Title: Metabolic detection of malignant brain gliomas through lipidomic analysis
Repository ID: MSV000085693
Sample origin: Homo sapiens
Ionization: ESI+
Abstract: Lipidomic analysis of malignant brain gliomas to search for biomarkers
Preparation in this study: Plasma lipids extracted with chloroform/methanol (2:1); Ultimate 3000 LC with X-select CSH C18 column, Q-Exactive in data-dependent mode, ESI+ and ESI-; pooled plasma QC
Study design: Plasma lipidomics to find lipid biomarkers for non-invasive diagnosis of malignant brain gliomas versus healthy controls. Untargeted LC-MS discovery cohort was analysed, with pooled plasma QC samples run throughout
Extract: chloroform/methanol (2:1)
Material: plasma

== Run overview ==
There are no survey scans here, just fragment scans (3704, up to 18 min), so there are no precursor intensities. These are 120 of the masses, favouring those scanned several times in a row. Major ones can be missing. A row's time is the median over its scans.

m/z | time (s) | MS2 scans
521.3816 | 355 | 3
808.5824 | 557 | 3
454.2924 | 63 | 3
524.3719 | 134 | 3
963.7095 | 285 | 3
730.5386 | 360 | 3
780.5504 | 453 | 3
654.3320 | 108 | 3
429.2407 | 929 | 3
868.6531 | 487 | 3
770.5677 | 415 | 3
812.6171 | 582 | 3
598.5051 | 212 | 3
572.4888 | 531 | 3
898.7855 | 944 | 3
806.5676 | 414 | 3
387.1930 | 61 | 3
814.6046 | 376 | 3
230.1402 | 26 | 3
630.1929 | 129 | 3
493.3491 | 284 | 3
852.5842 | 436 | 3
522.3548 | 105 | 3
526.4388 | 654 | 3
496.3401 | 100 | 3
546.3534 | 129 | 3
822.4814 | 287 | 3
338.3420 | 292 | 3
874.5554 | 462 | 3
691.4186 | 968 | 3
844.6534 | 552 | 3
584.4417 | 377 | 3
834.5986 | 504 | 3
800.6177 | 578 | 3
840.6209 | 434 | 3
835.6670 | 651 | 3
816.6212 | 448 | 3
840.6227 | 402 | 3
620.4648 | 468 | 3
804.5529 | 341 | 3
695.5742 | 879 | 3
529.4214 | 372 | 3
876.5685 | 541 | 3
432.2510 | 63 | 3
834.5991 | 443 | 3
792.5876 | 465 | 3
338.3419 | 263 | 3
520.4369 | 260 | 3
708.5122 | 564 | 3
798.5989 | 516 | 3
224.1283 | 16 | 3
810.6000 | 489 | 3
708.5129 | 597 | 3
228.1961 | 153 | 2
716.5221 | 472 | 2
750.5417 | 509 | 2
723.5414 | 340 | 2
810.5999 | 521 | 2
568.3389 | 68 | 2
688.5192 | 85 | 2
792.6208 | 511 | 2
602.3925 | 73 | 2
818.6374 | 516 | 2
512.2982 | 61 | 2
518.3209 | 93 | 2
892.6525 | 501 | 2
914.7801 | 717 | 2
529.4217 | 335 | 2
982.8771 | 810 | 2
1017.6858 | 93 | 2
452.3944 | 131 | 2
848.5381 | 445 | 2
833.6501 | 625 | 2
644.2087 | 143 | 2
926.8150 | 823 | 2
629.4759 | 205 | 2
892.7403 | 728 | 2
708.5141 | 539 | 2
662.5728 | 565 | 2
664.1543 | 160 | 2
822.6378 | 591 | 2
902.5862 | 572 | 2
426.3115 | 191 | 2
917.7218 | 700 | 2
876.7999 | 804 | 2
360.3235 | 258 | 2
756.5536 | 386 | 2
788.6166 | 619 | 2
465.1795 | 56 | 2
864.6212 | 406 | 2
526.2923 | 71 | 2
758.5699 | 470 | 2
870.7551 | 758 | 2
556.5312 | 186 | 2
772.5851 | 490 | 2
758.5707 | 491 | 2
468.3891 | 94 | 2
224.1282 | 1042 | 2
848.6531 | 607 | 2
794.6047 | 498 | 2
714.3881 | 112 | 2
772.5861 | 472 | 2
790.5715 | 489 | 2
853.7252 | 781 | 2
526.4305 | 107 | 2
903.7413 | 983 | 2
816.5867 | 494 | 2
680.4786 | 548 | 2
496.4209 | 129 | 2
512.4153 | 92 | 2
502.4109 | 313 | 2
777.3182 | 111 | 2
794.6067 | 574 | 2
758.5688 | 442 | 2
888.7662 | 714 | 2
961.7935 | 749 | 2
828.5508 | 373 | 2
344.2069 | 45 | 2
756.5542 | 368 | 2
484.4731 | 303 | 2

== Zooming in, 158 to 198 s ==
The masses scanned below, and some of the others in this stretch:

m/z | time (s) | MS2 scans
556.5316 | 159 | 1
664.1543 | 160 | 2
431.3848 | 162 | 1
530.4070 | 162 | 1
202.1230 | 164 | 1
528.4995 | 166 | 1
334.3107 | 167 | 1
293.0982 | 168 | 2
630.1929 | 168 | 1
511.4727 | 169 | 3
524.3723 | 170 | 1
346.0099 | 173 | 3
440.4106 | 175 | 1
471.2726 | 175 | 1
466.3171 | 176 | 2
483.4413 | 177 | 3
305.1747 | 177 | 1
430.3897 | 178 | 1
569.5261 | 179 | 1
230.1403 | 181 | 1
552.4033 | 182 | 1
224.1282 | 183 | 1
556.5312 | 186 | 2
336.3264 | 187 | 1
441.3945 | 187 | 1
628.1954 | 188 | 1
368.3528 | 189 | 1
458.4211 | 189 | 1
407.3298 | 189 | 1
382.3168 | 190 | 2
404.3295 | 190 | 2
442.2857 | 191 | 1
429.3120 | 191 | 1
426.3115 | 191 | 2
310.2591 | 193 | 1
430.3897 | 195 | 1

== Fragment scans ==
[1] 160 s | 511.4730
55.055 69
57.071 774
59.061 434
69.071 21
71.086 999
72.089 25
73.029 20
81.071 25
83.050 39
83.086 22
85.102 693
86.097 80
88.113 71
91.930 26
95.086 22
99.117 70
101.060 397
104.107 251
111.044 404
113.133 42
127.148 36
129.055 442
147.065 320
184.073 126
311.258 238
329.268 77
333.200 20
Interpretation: Ion formula C32H63O4+; adduct and structure open. Likely class: Fatty Acyls.
Peaks: m/z 311.258 C19H35O3+; m/z 147.065 C6H11O4+; m/z 129.055 C6H9O3+; m/z 113.133 C8H17+; m/z 111.044 C6H7O2+; m/z 101.060 C5H9O2+; m/z 99.117 C7H15+; m/z 85.102 C6H13+; m/z 71.086 C5H11+; m/z 57.071 C4H9+; m/z 55.055 C4H7+

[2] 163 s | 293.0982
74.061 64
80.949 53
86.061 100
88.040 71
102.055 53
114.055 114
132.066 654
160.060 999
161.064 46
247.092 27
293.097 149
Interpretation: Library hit: EDTA; C10H16N2O8; [M+H]+; O=C(O)CN(CCN(CC(=O)O)CC(=O)O)CC(=O)O. Compound class: Organic acids and derivatives > Carboxylic acids and derivatives.
Peaks: m/z 293.097 C10H17N2O8+ precursor; m/z 247.092 C9H15N2O6+ (loss of CH2O2); m/z 160.060 C6H10NO4+ (*CCN(CC(=O)O)CC(=O)O); m/z 132.066 C5H10NO3+ (loss of C5H7NO5); m/z 114.055 C5H8NO2+ (loss of C5H9NO6); m/z 102.055 C4H8NO2+ (loss of C6H9NO6); m/z 88.040 C3H6NO2+; m/z 86.061 C4H8NO+; m/z 74.061 C3H8NO+

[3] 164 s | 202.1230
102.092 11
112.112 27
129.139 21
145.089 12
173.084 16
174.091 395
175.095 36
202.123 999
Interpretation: C13H16NO+; most likely C13H15NO as [M+H]+. No structure assigned. Likely class: Quinolines and derivatives.
Chance of each structure for C13H15NO [M+H]+: 6-ethoxy-2,4-dimethylquinoline, CCOc1ccc2nc(C)cc(C)c2c1 0.42; 6-ethoxy-2,3-dimethylquinoline, CCOc1ccc2nc(C)c(C)cc2c1 0.03; not listed 0.55
Peaks: m/z 202.123 C13H16NO+ precursor; m/z 174.091 C11H12NO+ (loss of C2H4)

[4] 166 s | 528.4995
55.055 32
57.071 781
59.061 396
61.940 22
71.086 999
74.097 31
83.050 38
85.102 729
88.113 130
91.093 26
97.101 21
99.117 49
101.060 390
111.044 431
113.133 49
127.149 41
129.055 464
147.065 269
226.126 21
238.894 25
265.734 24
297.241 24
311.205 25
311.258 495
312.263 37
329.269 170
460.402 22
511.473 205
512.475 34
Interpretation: Ion formula C32H66NO4+; adduct and structure open. Likely class: Fatty Acyls.
Peaks: m/z 511.473 C32H63O4+ (loss of NH3); m/z 329.269 C19H37O4+ (loss of C13H29N); m/z 147.065 C6H11O4+; m/z 129.055 C6H9O3+; m/z 127.149 C9H19+; m/z 113.133 C8H17+; m/z 111.044 C6H7O2+; m/z 101.060 C5H9O2+; m/z 99.117 C7H15+; m/z 85.102 C6H13+; m/z 71.086 C5H11+; m/z 57.071 C4H9+

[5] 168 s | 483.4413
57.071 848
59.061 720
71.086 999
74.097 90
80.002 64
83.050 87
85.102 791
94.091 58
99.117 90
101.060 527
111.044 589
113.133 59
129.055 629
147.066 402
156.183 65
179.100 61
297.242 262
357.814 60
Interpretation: C30H59O4+; most likely C30H58O4 as [M+H]+. No structure assigned. Likely class: Fatty Acyls.
Chance of each structure for C30H58O4 [M+H]+: bis(10-methylundecyl) hexanedioate, CC(C)CCCCCCCCCOC(=O)CCCCC(=O)OCCCCCCCCCC(C)C 0.24; didodecyl hexanedioate, CCCCCCCCCCCCOC(=O)CCCCC(=O)OCCCCCCCCCCCC 0.09; bis(2-ethyldecyl) hexanedioate, CCCCCCCCC(CC)COC(=O)CCCCC(=O)OCC(CC)CCCCCCCC 0.05; bis(2-butyloctyl) hexanedioate, CCCCCCC(CCCC)COC(=O)CCCCC(=O)OCC(CCCC)CCCCCC 0.04; not listed 0.58
Peaks: m/z 147.066 C6H11O4+; m/z 129.055 C6H9O3+; m/z 113.133 C8H17+; m/z 111.044 C6H7O2+; m/z 101.060 C5H9O2+; m/z 99.117 C7H15+; m/z 85.102 C6H13+; m/z 83.050 C5H7O+; m/z 71.086 C5H11+; m/z 57.071 C4H9+

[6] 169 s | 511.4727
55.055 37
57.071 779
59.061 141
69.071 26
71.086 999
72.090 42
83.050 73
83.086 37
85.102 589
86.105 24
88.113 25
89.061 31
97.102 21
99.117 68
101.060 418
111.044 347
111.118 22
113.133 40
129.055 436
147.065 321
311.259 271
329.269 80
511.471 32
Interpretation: Ion formula C32H63O4+; adduct and structure open. Likely class: Fatty Acyls.
Peaks: m/z 511.471 C32H63O4+ precursor; m/z 329.269 C19H37O4+ (loss of C13H26); m/z 311.259 C19H35O3+; m/z 147.065 C6H11O4+; m/z 129.055 C6H9O3+; m/z 111.044 C6H7O2+; m/z 101.060 C5H9O2+; m/z 99.117 C7H15+; m/z 85.102 C6H13+; m/z 83.050 C5H7O+; m/z 71.086 C5H11+; m/z 57.071 C4H9+

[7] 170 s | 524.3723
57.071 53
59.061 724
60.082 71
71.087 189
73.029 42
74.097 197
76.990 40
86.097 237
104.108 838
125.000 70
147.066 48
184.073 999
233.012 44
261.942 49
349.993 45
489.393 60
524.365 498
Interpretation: lysophosphatidylcholine; LPC 18:0; C26H54NO7P; [M+H]+.
Peaks: m/z 184.073 C5H15NO4P+; m/z 147.066 C6H11O4+; m/z 125.000 C2H6O4P+; m/z 104.108 C5H14NO+; m/z 86.097 C5H12N+; m/z 74.097 C4H12N+; m/z 73.029 C3H5O2+; m/z 71.087 C5H11+; m/z 60.082 C3H10N+; m/z 57.071 C4H9+

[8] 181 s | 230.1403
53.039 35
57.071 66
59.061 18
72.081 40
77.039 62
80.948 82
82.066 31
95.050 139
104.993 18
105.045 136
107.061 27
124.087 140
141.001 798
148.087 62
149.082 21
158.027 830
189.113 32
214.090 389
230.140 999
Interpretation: Best ion formula, uncertain: C12H16N5+. This spectrum alone may not be enough to confirm it. Some main peaks are unassigned, so the spectrum may be mixed.

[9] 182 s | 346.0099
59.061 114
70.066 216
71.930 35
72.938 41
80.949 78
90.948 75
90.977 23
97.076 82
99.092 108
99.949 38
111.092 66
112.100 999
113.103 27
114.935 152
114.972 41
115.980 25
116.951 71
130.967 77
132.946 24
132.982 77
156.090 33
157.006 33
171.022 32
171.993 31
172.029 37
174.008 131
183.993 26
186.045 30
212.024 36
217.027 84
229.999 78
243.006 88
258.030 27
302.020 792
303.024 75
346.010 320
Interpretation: Probably not a sample metabolite as such: iron adduct ion, FeC10H14N2O8+.

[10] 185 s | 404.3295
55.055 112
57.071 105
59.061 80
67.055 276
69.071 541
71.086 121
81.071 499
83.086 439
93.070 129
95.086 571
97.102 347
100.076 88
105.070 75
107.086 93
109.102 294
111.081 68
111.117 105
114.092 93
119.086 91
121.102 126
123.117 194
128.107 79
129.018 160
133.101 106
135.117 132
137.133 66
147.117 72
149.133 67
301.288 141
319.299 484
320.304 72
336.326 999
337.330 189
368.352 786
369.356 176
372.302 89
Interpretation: Best ion formula, uncertain: C23H47ClNO2+.
Peaks: m/z 368.352 C23H46NO2+ (loss of HCl); m/z 336.326 C22H42NO+; m/z 149.133 C11H17+; m/z 147.117 C11H15+; m/z 137.133 C10H17+; m/z 135.117 C10H15+; m/z 133.101 C10H13+; m/z 128.107 C7H14NO+; m/z 123.117 C9H15+; m/z 121.102 C9H13+; m/z 119.086 C9H11+; m/z 114.092 C6H12NO+; m/z 111.117 C8H15+; m/z 111.081 C7H11O+; m/z 109.102 C8H13+; m/z 107.086 C8H11+; m/z 105.070 C8H9+; m/z 100.076 C5H10NO+; m/z 97.102 C7H13+; m/z 95.086 C7H11+; m/z 93.070 C7H9+; m/z 83.086 C6H11+; m/z 81.071 C6H9+; m/z 71.086 C5H11+; m/z 69.071 C5H9+; m/z 67.055 C5H7+; m/z 57.071 C4H9+; m/z 55.055 C4H7+

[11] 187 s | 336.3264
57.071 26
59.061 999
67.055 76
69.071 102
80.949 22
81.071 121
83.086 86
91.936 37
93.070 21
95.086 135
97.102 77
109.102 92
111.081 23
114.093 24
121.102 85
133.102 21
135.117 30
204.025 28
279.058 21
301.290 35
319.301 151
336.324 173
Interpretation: Ion formula C22H42NO+; adduct and structure open. This scan alone may not settle the call. Some main peaks are unassigned, so the spectrum may be mixed.

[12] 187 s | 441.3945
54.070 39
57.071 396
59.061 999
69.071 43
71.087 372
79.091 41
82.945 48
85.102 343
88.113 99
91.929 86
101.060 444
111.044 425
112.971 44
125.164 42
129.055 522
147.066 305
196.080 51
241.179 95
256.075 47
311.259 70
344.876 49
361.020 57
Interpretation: C27H53O4+; most likely C27H52O4 as [M+H]+. No structure assigned. Likely class: Fatty Acyls.
Chance of each structure for C27H52O4 [M+H]+: CCCCCCCCCCCCCOC(=O)CCCCC(=O)OCCCCCCCC (in silico) 0.14; not listed 0.86
Peaks: m/z 311.259 C19H35O3+ (loss of C8H18O); m/z 147.066 C6H11O4+; m/z 129.055 C6H9O3+; m/z 111.044 C6H7O2+; m/z 101.060 C5H9O2+; m/z 85.102 C6H13+; m/z 71.087 C5H11+; m/z 69.071 C5H9+; m/z 57.071 C4H9+

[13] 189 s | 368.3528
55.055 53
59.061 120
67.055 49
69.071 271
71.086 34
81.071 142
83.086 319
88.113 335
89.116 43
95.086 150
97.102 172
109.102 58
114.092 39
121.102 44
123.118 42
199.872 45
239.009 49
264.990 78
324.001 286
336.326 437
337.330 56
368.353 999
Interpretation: C23H46NO2+; most likely C23H45NO2 as [M+H]+. No structure assigned.
Peaks: m/z 368.353 C23H46NO2+ precursor; m/z 336.326 C22H42NO+ (loss of CH4O); m/z 123.118 C9H15+; m/z 121.102 C9H13+; m/z 114.092 C6H12NO+; m/z 109.102 C8H13+; m/z 97.102 C7H13+; m/z 95.086 C7H11+; m/z 88.113 C5H14N+; m/z 83.086 C6H11+; m/z 81.071 C6H9+; m/z 71.086 C5H11+; m/z 69.071 C5H9+; m/z 67.055 C5H7+; m/z 55.055 C4H7+

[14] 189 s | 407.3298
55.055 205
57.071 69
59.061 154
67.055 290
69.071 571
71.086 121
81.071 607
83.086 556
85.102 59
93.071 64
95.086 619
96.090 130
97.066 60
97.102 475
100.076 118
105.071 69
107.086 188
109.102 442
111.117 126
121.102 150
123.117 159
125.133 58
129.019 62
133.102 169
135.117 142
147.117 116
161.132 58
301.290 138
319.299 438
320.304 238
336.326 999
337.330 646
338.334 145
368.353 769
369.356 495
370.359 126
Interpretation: Small ions: 161.132 C12H17+, 147.117 C11H15+, 135.117 C10H15+, 133.102 C10H13+, 125.133 C9H17+, 123.117 C9H15+, 121.102 C9H13+, 111.117 C8H15+, 109.102 C8H13+, 107.086 C8H11+, 105.071 C8H9+, 100.076 C5H10NO+, 97.102 C7H13+, 97.066 C6H9O+, 95.086 C7H11+, 93.071 C7H9+, 85.102 C6H13+, 83.086 C6H11+, 81.071 C6H9+, 71.086 C5H11+, 69.071 C5H9+, 67.055 C5H7+, 59.061 C2H7N2+, 57.071 C4H9+, 55.055 C4H7+.

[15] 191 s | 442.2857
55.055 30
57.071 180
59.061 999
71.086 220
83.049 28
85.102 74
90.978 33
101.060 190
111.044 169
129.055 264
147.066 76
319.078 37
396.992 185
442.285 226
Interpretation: Small ions: 85.102 C6H13+, 71.086 C5H11+, 59.061 C2H7N2+, 57.071 C4H9+.

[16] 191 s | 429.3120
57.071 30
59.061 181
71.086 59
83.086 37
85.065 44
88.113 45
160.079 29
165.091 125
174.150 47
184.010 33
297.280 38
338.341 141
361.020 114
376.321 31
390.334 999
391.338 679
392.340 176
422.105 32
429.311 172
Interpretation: Small ions: 71.086 C5H11+, 59.061 C2H7N2+.

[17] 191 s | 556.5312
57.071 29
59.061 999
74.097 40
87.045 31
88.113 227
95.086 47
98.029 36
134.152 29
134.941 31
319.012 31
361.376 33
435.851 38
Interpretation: Small ions: 88.113 C5H14N+, 59.061 C2H7N2+.

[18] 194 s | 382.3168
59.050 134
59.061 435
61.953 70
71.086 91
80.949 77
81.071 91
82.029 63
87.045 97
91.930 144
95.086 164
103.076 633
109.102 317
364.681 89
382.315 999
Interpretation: Ranked ion formulas (unconfirmed): C20H40N5O2+ 0.21. Small ions: 109.102 C8H13+, 103.076 C5H11O2+, 95.086 C7H11+, 87.045 C4H7O2+, 82.029 C4H4NO+, 81.071 C6H9+, 71.086 C5H11+, 59.061 C2H7N2+, 59.050 C3H7O+.

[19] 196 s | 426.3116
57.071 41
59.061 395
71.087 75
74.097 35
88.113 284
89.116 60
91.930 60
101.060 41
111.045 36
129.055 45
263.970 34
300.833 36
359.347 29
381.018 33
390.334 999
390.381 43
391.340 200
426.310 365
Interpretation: Small ions: 88.113 C5H14N+, 71.087 C5H11+, 59.061 C2H7N2+.

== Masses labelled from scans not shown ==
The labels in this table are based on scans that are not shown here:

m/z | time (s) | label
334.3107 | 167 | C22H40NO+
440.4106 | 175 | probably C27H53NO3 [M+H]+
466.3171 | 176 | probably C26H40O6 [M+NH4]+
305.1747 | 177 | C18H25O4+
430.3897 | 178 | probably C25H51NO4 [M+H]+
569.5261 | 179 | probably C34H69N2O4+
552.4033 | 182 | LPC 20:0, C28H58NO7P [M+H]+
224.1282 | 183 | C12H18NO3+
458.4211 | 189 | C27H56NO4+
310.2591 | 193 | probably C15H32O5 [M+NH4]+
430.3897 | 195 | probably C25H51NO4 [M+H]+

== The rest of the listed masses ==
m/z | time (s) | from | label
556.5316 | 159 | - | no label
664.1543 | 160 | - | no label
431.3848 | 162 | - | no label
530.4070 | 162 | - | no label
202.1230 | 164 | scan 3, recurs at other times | probably C13H15NO [M+H]+ (perhaps background, or a peak's tail)
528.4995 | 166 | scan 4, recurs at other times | C32H66NO4+ (perhaps background, or a peak's tail)
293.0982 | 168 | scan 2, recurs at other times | putatively EDTA, C10H16N2O8 [M+H]+, usually a lab contaminant (perhaps background, or a peak's tail)
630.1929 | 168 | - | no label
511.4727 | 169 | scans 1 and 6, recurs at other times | C32H63O4+ (perhaps background, or a peak's tail)
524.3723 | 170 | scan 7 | LPC 18:0, C26H54NO7P [M+H]+
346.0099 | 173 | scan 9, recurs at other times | probably an iron adduct ion (perhaps background, or a peak's tail)
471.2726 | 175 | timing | probably [M+Na]+ of the molecule that gives 466.3171 (C26H40O6)
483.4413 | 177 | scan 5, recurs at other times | probably C30H58O4 [M+H]+ (perhaps background, or a peak's tail)
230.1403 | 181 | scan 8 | tentatively C12H16N5+ (the spectrum may be mixed)
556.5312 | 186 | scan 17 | no label
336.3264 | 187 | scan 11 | probably C22H42NO+ (the spectrum may be mixed)
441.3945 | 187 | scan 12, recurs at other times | probably C27H52O4 [M+H]+ (perhaps background, or a peak's tail)
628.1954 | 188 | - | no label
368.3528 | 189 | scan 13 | probably C23H45NO2 [M+H]+
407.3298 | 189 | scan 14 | no label
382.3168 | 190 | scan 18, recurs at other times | no label (perhaps background, or a peak's tail)
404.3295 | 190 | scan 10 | tentatively C23H47ClNO2+
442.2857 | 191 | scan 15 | no label
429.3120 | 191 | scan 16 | no label
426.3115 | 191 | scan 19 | no label

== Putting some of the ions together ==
- At 176 s, 2 masses probably come from one molecule, C26H40O6: 466.3171 [M+NH4]+ and 471.2726 [M+Na]+.